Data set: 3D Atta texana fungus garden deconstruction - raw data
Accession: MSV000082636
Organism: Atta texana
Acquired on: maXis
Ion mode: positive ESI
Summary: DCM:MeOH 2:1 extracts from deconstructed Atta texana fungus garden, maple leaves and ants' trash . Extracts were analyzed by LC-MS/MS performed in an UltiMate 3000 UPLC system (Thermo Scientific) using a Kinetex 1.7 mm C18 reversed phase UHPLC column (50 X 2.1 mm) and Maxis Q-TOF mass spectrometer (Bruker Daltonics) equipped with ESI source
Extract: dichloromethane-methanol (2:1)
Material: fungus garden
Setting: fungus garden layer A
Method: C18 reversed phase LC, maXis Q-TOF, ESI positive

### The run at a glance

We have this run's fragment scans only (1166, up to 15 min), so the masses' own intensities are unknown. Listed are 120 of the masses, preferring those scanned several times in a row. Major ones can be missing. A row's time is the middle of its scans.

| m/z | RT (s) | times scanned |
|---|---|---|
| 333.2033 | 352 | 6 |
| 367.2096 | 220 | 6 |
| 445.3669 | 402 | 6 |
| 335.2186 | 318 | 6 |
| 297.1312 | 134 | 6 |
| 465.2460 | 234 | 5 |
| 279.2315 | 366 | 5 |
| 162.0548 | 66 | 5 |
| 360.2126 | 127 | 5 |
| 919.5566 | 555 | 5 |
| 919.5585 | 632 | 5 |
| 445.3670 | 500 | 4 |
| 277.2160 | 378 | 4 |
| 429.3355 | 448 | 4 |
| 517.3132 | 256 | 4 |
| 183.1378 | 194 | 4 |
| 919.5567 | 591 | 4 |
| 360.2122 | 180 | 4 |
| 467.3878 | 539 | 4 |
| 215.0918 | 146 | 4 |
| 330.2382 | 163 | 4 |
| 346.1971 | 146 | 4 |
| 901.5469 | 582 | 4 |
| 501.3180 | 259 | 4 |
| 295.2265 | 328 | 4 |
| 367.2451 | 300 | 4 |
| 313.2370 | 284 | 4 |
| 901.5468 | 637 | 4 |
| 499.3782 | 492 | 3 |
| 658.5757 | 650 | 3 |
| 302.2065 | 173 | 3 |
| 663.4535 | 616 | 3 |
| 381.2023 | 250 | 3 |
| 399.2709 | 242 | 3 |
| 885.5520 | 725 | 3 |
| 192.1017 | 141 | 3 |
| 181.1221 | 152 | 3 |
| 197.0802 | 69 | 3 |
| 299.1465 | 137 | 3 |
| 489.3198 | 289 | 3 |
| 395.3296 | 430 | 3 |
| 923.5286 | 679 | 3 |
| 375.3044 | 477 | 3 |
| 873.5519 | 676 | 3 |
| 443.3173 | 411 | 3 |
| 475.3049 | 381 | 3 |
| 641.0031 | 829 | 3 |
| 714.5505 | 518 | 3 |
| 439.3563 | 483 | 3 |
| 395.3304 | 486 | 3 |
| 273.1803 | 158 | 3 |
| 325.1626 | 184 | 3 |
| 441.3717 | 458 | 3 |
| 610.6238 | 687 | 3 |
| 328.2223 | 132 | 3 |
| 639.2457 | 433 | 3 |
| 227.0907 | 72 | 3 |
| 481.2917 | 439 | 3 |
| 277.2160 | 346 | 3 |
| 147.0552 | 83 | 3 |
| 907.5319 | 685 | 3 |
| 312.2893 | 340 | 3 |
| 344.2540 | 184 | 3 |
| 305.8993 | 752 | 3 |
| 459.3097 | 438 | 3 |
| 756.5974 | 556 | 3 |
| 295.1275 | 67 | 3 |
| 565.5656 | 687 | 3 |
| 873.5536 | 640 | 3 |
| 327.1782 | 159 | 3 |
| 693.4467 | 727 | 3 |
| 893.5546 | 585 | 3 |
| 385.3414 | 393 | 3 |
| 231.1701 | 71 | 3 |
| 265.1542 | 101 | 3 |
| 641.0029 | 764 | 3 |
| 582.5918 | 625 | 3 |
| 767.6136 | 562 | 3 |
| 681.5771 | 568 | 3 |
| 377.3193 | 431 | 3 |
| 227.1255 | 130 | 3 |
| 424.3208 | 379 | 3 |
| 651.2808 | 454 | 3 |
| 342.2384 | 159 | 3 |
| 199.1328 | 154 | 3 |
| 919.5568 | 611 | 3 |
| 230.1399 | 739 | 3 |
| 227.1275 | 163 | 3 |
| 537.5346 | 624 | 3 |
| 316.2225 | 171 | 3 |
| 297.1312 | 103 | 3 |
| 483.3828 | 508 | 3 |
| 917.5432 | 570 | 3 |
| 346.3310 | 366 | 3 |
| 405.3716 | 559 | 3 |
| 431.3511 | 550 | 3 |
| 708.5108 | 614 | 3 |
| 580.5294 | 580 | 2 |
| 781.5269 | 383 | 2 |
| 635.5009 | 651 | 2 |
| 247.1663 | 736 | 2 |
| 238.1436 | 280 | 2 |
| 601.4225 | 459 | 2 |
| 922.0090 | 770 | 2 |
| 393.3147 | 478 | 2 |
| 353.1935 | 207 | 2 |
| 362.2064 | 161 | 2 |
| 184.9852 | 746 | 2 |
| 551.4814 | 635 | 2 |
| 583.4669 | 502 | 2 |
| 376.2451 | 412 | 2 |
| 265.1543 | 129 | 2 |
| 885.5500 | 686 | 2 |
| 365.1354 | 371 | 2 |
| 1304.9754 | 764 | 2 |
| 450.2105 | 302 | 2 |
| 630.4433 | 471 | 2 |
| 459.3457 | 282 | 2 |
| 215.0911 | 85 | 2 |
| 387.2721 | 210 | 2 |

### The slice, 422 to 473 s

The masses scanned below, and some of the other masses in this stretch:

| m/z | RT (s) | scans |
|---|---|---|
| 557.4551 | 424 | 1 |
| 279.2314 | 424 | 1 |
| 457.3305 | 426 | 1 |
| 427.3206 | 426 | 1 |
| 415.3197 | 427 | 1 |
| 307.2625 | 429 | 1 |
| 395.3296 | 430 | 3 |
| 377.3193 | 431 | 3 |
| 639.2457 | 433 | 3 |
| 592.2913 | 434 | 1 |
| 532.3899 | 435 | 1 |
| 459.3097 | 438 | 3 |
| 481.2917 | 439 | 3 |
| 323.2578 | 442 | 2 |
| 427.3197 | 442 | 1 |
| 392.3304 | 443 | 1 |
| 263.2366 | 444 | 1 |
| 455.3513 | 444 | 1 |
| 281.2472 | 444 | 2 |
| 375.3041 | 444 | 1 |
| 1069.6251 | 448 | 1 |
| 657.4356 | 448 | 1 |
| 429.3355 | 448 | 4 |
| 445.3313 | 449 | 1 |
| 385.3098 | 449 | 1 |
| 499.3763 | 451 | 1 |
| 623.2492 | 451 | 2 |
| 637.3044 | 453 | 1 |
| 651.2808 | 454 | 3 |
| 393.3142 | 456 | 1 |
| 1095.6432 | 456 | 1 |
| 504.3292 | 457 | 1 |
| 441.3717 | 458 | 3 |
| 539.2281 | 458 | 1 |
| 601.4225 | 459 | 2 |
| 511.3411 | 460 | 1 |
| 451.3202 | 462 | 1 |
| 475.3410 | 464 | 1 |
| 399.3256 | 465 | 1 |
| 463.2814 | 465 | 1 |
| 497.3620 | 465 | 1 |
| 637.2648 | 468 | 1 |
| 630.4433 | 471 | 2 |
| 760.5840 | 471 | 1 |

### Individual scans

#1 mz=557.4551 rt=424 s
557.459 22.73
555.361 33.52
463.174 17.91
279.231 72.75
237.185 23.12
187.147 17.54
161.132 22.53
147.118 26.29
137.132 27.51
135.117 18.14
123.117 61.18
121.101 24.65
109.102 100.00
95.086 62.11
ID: Composition C36H61O4+; not identified further. (p = 1.00). Likely class: Fatty Acyls.
Peak assignments:
  95.086: C7H11+
  109.102: C8H13+
  123.117: C9H15+
  135.117: C10H15+
  137.132: C10H17+
  147.118: C11H15+
  161.132: C12H17+
  237.185: C15H25O2+
  279.231: C18H31O2+
  557.459: precursor

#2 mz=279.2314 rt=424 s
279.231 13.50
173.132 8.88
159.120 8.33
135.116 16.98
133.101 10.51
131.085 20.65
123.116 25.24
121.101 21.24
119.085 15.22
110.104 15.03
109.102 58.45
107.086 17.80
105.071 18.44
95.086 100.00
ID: A weak lead: FA 18:3, C18H30O2, [M+H]+. (p = 0.53).
Peak assignments:
  95.086: C7H11+
  107.086: C8H11+
  109.102: C8H13+
  119.085: C9H11+
  123.116: C9H15+
  131.085: C10H11+
  135.116: C10H15+
  279.231: precursor

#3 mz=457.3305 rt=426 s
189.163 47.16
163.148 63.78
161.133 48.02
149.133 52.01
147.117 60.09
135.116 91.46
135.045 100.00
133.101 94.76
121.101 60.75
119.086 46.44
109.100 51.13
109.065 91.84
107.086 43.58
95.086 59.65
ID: Composition C29H45O4+; not identified further. A better scan would help confirm this. (p = 0.96).
Peak assignments:
  95.086: C7H11+
  107.086: C8H11+
  109.065: C7H9O+
  109.100: C8H13+
  119.086: C9H11+
  135.045: C8H7O2+
  135.116: C10H15+
  147.117: C11H15+
  149.133: C11H17+
  161.133: C12H17+
  163.148: C12H19+
  189.163: C14H21+

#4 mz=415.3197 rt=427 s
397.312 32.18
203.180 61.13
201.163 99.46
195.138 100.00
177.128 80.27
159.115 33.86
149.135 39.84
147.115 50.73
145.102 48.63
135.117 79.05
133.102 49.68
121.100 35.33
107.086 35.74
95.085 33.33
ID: Composition C27H43O3+; not identified further. (p = 1.00).
Peak assignments:
  95.085: C7H11+
  107.086: C8H11+
  135.117: C10H15+
  177.128: C12H17O+
  195.138: C12H19O2+
  201.163: C15H21+
  203.180: C15H23+
  397.312: C27H41O2+ (loss of H2O)

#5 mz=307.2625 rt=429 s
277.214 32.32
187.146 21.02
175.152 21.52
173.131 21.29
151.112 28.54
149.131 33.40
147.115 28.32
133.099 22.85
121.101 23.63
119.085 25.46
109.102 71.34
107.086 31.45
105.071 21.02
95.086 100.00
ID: Composition C20H35O2+; not identified further.

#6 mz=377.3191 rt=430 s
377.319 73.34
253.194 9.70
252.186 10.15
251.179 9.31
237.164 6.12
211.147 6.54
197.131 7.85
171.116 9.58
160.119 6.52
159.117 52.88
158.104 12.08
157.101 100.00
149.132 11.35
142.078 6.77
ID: Best ion formula, uncertain: C28H41+. (p = 0.75).
Peak assignments:
  149.132: C11H17+
  157.101: C12H13+
  159.117: C12H15+
  171.116: C13H15+
  197.131: C15H17+
  211.147: C16H19+
  237.164: C18H21+
  251.179: C19H23+
  252.186: C19H24+•
  253.194: C19H25+
  377.319: precursor

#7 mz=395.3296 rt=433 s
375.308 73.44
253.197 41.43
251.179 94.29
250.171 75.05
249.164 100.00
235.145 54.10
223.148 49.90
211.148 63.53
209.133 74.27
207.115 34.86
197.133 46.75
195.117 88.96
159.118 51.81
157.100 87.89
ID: Best ion formula, uncertain: C28H43O+. This ion alone may not settle the call.

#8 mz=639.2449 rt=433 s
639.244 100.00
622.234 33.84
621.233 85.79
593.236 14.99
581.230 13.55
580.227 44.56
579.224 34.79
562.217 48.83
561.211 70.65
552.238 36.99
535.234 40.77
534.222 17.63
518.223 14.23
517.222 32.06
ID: C35H35N4O8+; most likely C35H34N4O8 as [M+H]+. No structure assigned. (p = 0.94). Likely class: Tetrapyrroles and derivatives.
Peak assignments:
  534.222: C29H32N3O7+
  552.238: C34H34NO6+ (loss of CHN3O2)
  561.211: C33H29N4O5+ (loss of C2H6O3)
  562.217: C30H32N3O8+ (loss of C5H3N)
  579.224: C33H31N4O6+ (loss of C2H4O2)
  593.236: C34H33N4O6+ (loss of CH2O2)
  621.233: C35H33N4O7+ (loss of H2O)
  639.244: precursor

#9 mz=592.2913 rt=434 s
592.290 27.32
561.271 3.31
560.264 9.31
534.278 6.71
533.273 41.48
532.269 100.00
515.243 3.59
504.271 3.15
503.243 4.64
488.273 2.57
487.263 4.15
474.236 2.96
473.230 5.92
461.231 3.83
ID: C35H38N5O4+; most likely C35H37N5O4 as [M+H]+. No structure assigned. (p = 0.73). Likely class: Tetrapyrroles and derivatives.
Peak assignments:
  503.243: C32H31N4O2+ (loss of C3H7NO2)
  532.269: C33H34N5O2+ (loss of C2H4O2)
  560.264: C34H34N5O3+ (loss of CH4O)
  592.290: precursor

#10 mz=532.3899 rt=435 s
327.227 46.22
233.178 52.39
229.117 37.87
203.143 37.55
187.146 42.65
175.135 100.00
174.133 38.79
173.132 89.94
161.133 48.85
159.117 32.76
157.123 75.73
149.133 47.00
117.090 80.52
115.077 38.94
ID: Low-mass fragments fit 173.132 C13H17+, 161.133 C12H17+, 159.117 C12H15+, 149.133 C11H17+. Formula: undetermined. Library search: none.

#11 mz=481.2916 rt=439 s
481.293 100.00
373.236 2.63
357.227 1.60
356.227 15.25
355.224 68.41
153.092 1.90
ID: C28H42NaO5+; most likely C28H42O5 as [M+Na]+. No structure assigned. (p = 0.83). Likely class: Prenol lipids.
Peak assignments:
  355.224: C21H32NaO3+
  481.293: precursor

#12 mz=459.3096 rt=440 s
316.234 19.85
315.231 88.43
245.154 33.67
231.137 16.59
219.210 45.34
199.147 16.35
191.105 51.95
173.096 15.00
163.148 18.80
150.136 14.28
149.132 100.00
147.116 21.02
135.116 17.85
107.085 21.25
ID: Comes out with scan 11, and together they fit one molecule, C28H42O5, as [M+Na]+ there and [M+H]+ here. The ion is then C28H43O5+.
Chance of each structure for C28H42O5 [M+H]+:
  Chaxine B, CC(C)C(C)C=CC(C)C1CCC2C(=CC(=O)OC3(C)CCC(O)CC3=O)C(=O)CCC21C, p=0.19
  not listed, p=0.81
Peak assignments:
  107.085: C8H11+
  135.116: C10H15+
  147.116: C11H15+
  149.132: C11H17+
  163.148: C12H19+
  173.096: C12H13O+
  191.105: C12H15O2+
  219.210: C16H27+
  231.137: C15H19O2+
  245.154: C16H21O2+
  315.231: C21H31O2+

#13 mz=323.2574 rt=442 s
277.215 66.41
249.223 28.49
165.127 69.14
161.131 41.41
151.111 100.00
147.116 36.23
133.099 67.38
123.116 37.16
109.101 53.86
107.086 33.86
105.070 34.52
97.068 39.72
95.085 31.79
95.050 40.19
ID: C20H35O3+; most likely C20H34O3 as [M+H]+. No structure assigned. (p = 0.96). Likely class: Fatty Acyls.
Peak assignments:
  95.050: C6H7O+
  95.085: C7H11+
  105.070: C8H9+
  107.086: C8H11+
  109.101: C8H13+
  147.116: C11H15+
  151.111: C10H15O+
  161.131: C12H17+
  165.127: C11H17O+
  277.215: C18H29O2+ (loss of C2H6O)

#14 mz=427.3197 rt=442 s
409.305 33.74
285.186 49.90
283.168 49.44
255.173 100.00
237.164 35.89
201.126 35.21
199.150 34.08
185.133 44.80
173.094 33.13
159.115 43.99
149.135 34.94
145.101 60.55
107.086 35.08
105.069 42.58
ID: Tentative formulas, best first: C28H43O3+ 0.91. Under C28H43O3+: peaks explained: 285.186 C19H25O2+, 283.168 C19H23O2+, 255.173 C18H23O+, 237.164 C18H21+, 185.133 C14H17+, 107.086 C8H11+, 105.069 C8H9+. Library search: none.

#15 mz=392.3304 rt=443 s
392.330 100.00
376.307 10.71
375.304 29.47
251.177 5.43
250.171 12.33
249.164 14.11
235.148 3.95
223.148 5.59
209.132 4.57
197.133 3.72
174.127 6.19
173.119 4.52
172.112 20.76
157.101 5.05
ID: Best ion formula, uncertain: C28H42N+. A better scan would help confirm this. (p = 0.74).
Peak assignments:
  157.101: C12H13+
  172.112: C12H14N+
  173.119: C12H15N+•
  174.127: C12H16N+
  197.133: C15H17+
  209.132: C16H17+
  223.148: C17H19+
  235.148: C18H19+
  249.164: C19H21+
  250.171: C19H22+•
  375.304: C28H39+ (loss of NH3)
  392.330: precursor

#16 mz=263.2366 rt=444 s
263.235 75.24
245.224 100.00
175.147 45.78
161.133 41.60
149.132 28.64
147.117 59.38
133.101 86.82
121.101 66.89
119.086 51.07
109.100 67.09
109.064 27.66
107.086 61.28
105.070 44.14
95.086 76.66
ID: Low-mass fragments fit 161.133 C12H17+, 149.132 C11H17+, 147.117 C11H15+, 119.086 C9H11+, 107.086 C8H11+, 105.070 C8H9+, 95.086 C7H11+. Formula: undetermined. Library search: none.

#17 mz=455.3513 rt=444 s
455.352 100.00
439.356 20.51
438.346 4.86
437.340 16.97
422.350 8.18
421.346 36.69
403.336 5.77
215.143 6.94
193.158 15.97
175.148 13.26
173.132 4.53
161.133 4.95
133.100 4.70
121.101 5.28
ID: Composition C30H47O3+; not identified further. (p = 0.99).
Peak assignments:
  161.133: C12H17+
  173.132: C13H17+
  175.148: C13H19+
  193.158: C13H21O+
  215.143: C15H19O+
  437.340: C30H45O2+ (loss of H2O)
  455.352: precursor

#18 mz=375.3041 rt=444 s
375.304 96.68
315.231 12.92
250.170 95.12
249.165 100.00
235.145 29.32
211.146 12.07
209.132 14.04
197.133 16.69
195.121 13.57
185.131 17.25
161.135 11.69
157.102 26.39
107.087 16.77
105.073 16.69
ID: Best ion formula, uncertain: C28H39+. A better scan would help confirm this.

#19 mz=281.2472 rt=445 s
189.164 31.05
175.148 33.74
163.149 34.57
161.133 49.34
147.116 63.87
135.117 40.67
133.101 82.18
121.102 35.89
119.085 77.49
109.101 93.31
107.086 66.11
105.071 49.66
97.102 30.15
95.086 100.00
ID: Composition C18H33O2+; not identified further. (p = 1.00). Likely class: Fatty Acyls.
Peak assignments:
  95.086: C7H11+
  97.102: C7H13+
  105.071: C8H9+
  107.086: C8H11+
  109.101: C8H13+
  119.085: C9H11+
  135.117: C10H15+
  147.116: C11H15+
  163.149: C12H19+

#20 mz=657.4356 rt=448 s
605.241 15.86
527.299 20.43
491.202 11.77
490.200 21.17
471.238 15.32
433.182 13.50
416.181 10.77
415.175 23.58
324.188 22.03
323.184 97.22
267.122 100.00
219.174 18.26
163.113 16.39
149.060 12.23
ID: [M+H]+ of C39H60O8; best candidate, uncertain: CC(C)(C)c1cc(CCC(=O)OCC(CO)(CO)COC(=O)CCc2cc(C(C)(C)C)c(O)c(C(C)(C)C)c2)cc(C(C)(C)C)c1O. (p = 0.62). Likely class: Benzene and substituted derivatives.
Chance of each structure for C39H60O8 [M+H]+:
  CC(C)(C)c1cc(CCC(=O)OCC(CO)(CO)COC(=O)CCc2cc(C(C)(C)C)c(O)c(C(C)(C)C)c2)cc(C(C)(C)C)c1O, p=0.62
  CC(C)(C)c1cc(CCC(=O)OCC(C)(COC(=O)CCc2cc(C(C)(C)C)c(O)c(C(C)(C)C)c2)C(O)O)cc(C(C)(C)C)c1O, p=0.07
  not listed, p=0.31
Peak assignments:
  149.060: C9H9O2+
  219.174: C15H23O+
  267.122: C14H19O5+
  323.184: C18H27O5+
  415.175: C23H27O7+
  471.238: C27H35O7+
  527.299: C31H43O7+

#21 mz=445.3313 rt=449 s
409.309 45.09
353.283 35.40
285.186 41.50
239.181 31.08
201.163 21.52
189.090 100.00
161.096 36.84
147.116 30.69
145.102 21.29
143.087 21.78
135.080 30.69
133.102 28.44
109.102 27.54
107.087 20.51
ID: C28H45O4+; most likely C28H44O4 as [M+H]+. No structure assigned. (p = 0.81).
Peak assignments:
  135.080: C9H11O+
  161.096: C11H13O+
  189.090: C12H13O2+
  201.163: C15H21+
  353.283: C25H37O+ (loss of C3H8O3)
  409.309: C28H41O2+ (loss of 2 H2O)

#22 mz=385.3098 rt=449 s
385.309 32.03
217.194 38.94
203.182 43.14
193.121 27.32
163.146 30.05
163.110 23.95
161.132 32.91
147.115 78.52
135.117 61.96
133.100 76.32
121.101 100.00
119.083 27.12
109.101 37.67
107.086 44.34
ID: Composition C26H41O2+; not identified further. (p = 1.00).
Peak assignments:
  107.086: C8H11+
  109.101: C8H13+
  135.117: C10H15+
  161.132: C12H17+
  193.121: C12H17O2+
  217.194: C16H25+
  385.309: precursor

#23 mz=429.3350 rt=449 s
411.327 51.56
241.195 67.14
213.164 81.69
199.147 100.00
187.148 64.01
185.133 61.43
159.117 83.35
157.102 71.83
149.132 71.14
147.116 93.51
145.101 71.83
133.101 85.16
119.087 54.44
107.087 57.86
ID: Composition C28H45O3+; not identified further. (p = 1.00). Likely class: Steroids and steroid derivatives.
Peak assignments:
  147.116: C11H15+
  149.132: C11H17+
  157.102: C12H13+
  159.117: C12H15+
  185.133: C14H17+
  187.148: C14H19+
  199.147: C15H19+
  213.164: C16H21+
  241.195: C18H25+
  411.327: C28H43O2+ (loss of H2O)

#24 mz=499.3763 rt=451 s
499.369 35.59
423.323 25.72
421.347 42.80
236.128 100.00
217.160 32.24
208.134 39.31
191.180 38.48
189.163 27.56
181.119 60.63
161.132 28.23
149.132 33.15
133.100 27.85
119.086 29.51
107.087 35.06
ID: Composition C32H51O4+; not identified further.

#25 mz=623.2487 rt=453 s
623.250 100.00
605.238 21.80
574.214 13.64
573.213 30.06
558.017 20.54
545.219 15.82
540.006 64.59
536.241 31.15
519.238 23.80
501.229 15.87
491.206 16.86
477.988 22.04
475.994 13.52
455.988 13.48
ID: C35H35N4O7+; most likely C35H34N4O7 as [M+H]+. No structure assigned.

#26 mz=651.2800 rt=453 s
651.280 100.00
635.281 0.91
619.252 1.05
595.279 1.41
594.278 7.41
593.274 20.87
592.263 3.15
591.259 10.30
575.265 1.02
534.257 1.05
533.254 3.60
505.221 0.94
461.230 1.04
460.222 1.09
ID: Best ion formula, uncertain: C37H39N4O7+. A better scan would help confirm this. (p = 0.76).
Peak assignments:
  460.222: C27H30N3O4+
  575.265: C35H35N4O4+ (loss of C2H4O3)
  591.259: C35H35N4O5+ (loss of C2H4O2)
  593.274: C35H37N4O5+ (loss of C2H2O2)
  619.252: C36H35N4O6+ (loss of CH4O)
  651.280: precursor

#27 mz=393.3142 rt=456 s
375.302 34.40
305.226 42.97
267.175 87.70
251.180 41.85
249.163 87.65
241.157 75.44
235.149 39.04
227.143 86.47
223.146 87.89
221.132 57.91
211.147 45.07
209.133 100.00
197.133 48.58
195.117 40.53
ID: Best ion formula, uncertain: C28H41O+. (p = 0.80).
Peak assignments:
  195.117: C15H15+
  197.133: C15H17+
  209.133: C16H17+
  211.147: C16H19+
  221.132: C17H17+
  227.143: C16H19O+
  235.149: C18H19+
  249.163: C19H21+
  251.180: C19H23+
  267.175: C19H23O+
  305.226: C23H29+ (loss of C5H12O)

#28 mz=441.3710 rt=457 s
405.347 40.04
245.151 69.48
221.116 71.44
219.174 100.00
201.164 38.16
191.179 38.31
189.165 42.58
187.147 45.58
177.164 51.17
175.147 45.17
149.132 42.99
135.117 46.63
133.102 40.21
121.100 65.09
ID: Composition C30H49O2+; not identified further. (p = 0.99). Likely class: Prenol lipids.
Peak assignments:
  135.117: C10H15+
  149.132: C11H17+
  177.164: C13H21+
  189.165: C14H21+
  191.179: C14H23+
  201.164: C15H21+
  219.174: C15H23O+

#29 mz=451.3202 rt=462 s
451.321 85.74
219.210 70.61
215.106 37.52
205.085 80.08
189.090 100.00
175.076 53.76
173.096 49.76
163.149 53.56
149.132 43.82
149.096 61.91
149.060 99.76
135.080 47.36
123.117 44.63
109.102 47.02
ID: Best ion formula, uncertain: C30H43O3+. (p = 0.74).
Peak assignments:
  109.102: C8H13+
  123.117: C9H15+
  135.080: C9H11O+
  149.060: C9H9O2+
  149.096: C10H13O+
  149.132: C11H17+
  163.149: C12H19+
  173.096: C12H13O+
  175.076: C11H11O2+
  189.090: C12H13O2+
  205.085: C12H13O3+
  215.106: C14H15O2+
  219.210: C16H27+
  451.321: precursor

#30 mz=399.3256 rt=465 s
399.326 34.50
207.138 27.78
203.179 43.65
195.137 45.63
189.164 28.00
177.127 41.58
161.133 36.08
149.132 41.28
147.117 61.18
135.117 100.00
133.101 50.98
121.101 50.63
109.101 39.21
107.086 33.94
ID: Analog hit: Obeticholic acid | CCC1C(O)C2C3CCC(C(C)CCC(=O)O)C3(C)CCC2C2(C)CCC(O)CC12 | [M+H-2H2O]+ | delta +14.0157 | +CH2. That gives C27H43O2+. Likely change: one more CH2 (methylated form or homolog). Treat the relationship as a lead only.
Peak assignments:
  107.086: C8H11+
  109.101: C8H13+
  135.117: C10H15+
  147.117: C11H15+
  149.132: C11H17+
  161.133: C12H17+
  177.127: C12H17O+
  189.164: C14H21+
  195.137: C12H19O2+
  203.179: C15H23+
  207.138: C13H19O2+
  399.326: precursor

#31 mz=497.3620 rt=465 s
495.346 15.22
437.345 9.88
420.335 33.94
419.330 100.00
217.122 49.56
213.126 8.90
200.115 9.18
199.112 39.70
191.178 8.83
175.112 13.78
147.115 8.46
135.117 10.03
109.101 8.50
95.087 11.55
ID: Composition C32H49O4+; not identified further. (p = 1.00).
Peak assignments:
  109.101: C8H13+
  135.117: C10H15+
  175.112: C12H15O+
  199.112: C14H15O+
  213.126: C15H17O+
  217.122: C14H17O2+
  419.330: C30H43O+ (loss of C2H6O3)

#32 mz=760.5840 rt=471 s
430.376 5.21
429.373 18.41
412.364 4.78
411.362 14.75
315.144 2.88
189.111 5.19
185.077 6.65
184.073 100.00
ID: Lipid: PC 34:1 (C42H82NO8P, [M+H]+).
Peak assignments:
  184.073: C5H15NO4P+
  189.111: C9H17O4+
  411.362: C29H47O+

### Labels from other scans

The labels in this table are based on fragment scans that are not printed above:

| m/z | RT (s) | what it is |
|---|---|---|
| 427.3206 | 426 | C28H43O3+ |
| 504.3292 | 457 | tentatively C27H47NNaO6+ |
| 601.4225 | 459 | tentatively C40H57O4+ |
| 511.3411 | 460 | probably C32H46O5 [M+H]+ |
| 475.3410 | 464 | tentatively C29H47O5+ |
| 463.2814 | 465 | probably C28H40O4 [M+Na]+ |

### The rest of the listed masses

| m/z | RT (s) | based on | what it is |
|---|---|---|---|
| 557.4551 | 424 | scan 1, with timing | probably [2M+H]+ of the molecule that gives 279.2314 (tentatively FA 18:3) |
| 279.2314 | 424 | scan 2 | tentatively FA 18:3, C18H30O2 [M+H]+ |
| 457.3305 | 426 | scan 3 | probably C29H45O4+ |
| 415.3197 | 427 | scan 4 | C27H43O3+ |
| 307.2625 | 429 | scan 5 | probably C20H35O2+ |
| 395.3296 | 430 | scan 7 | tentatively C28H43O+ |
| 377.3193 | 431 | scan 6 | tentatively C28H41+ |
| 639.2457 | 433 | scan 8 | probably C35H34N4O8 [M+H]+ |
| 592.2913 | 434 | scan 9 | probably C35H37N5O4 [M+H]+ |
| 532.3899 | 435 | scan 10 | unassigned |
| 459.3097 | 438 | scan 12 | probably C28H42O5 [M+H]+ |
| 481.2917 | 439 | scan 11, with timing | probably [M+Na]+ of the molecule that gives 459.3097 (C28H42O5) |
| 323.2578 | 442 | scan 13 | probably C20H34O3 [M+H]+ |
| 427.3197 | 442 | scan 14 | unassigned |
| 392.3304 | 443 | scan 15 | tentatively C28H42N+ |
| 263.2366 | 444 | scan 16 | unassigned |
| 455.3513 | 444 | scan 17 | C30H47O3+ |
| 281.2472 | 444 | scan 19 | C18H33O2+ |
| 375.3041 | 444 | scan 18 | tentatively C28H39+ |
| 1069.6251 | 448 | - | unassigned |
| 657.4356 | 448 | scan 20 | tentatively CC(C)(C)c1cc(CCC(=O)OCC(CO)(CO)COC(=O)CCc2cc(C(C)(C)C)c(O)c(C(C)(C)C)c2)cc(C(C)(C)C)c1O, C39H60O8 [M+H]+, usually a lab contaminant |
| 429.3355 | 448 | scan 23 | C28H45O3+ |
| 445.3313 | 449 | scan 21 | probably C28H44O4 [M+H]+ |
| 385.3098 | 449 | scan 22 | C26H41O2+ |
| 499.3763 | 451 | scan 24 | probably C32H51O4+ |
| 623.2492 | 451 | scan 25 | probably C35H34N4O7 [M+H]+ |
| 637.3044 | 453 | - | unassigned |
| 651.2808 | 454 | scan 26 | tentatively C37H39N4O7+ |
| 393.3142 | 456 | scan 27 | tentatively C28H41O+ |
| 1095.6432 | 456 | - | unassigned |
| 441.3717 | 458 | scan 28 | C30H49O2+ |
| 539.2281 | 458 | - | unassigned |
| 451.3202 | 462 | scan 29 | tentatively C30H43O3+ |
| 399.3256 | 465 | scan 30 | C27H43O2+ |
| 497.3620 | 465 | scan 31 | C32H49O4+ |
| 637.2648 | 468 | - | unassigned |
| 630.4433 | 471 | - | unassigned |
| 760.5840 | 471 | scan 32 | PC 34:1, C42H82NO8P [M+H]+ |

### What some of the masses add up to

- At 424 s, 2 masses probably come from one molecule, tentatively FA 18:3 (C18H30O2): 279.2314 [M+H]+ and 557.4551 [2M+H]+.
- At 438 s, 2 masses probably come from one molecule, C28H42O5: 459.3097 [M+H]+ and 481.2917 [M+Na]+.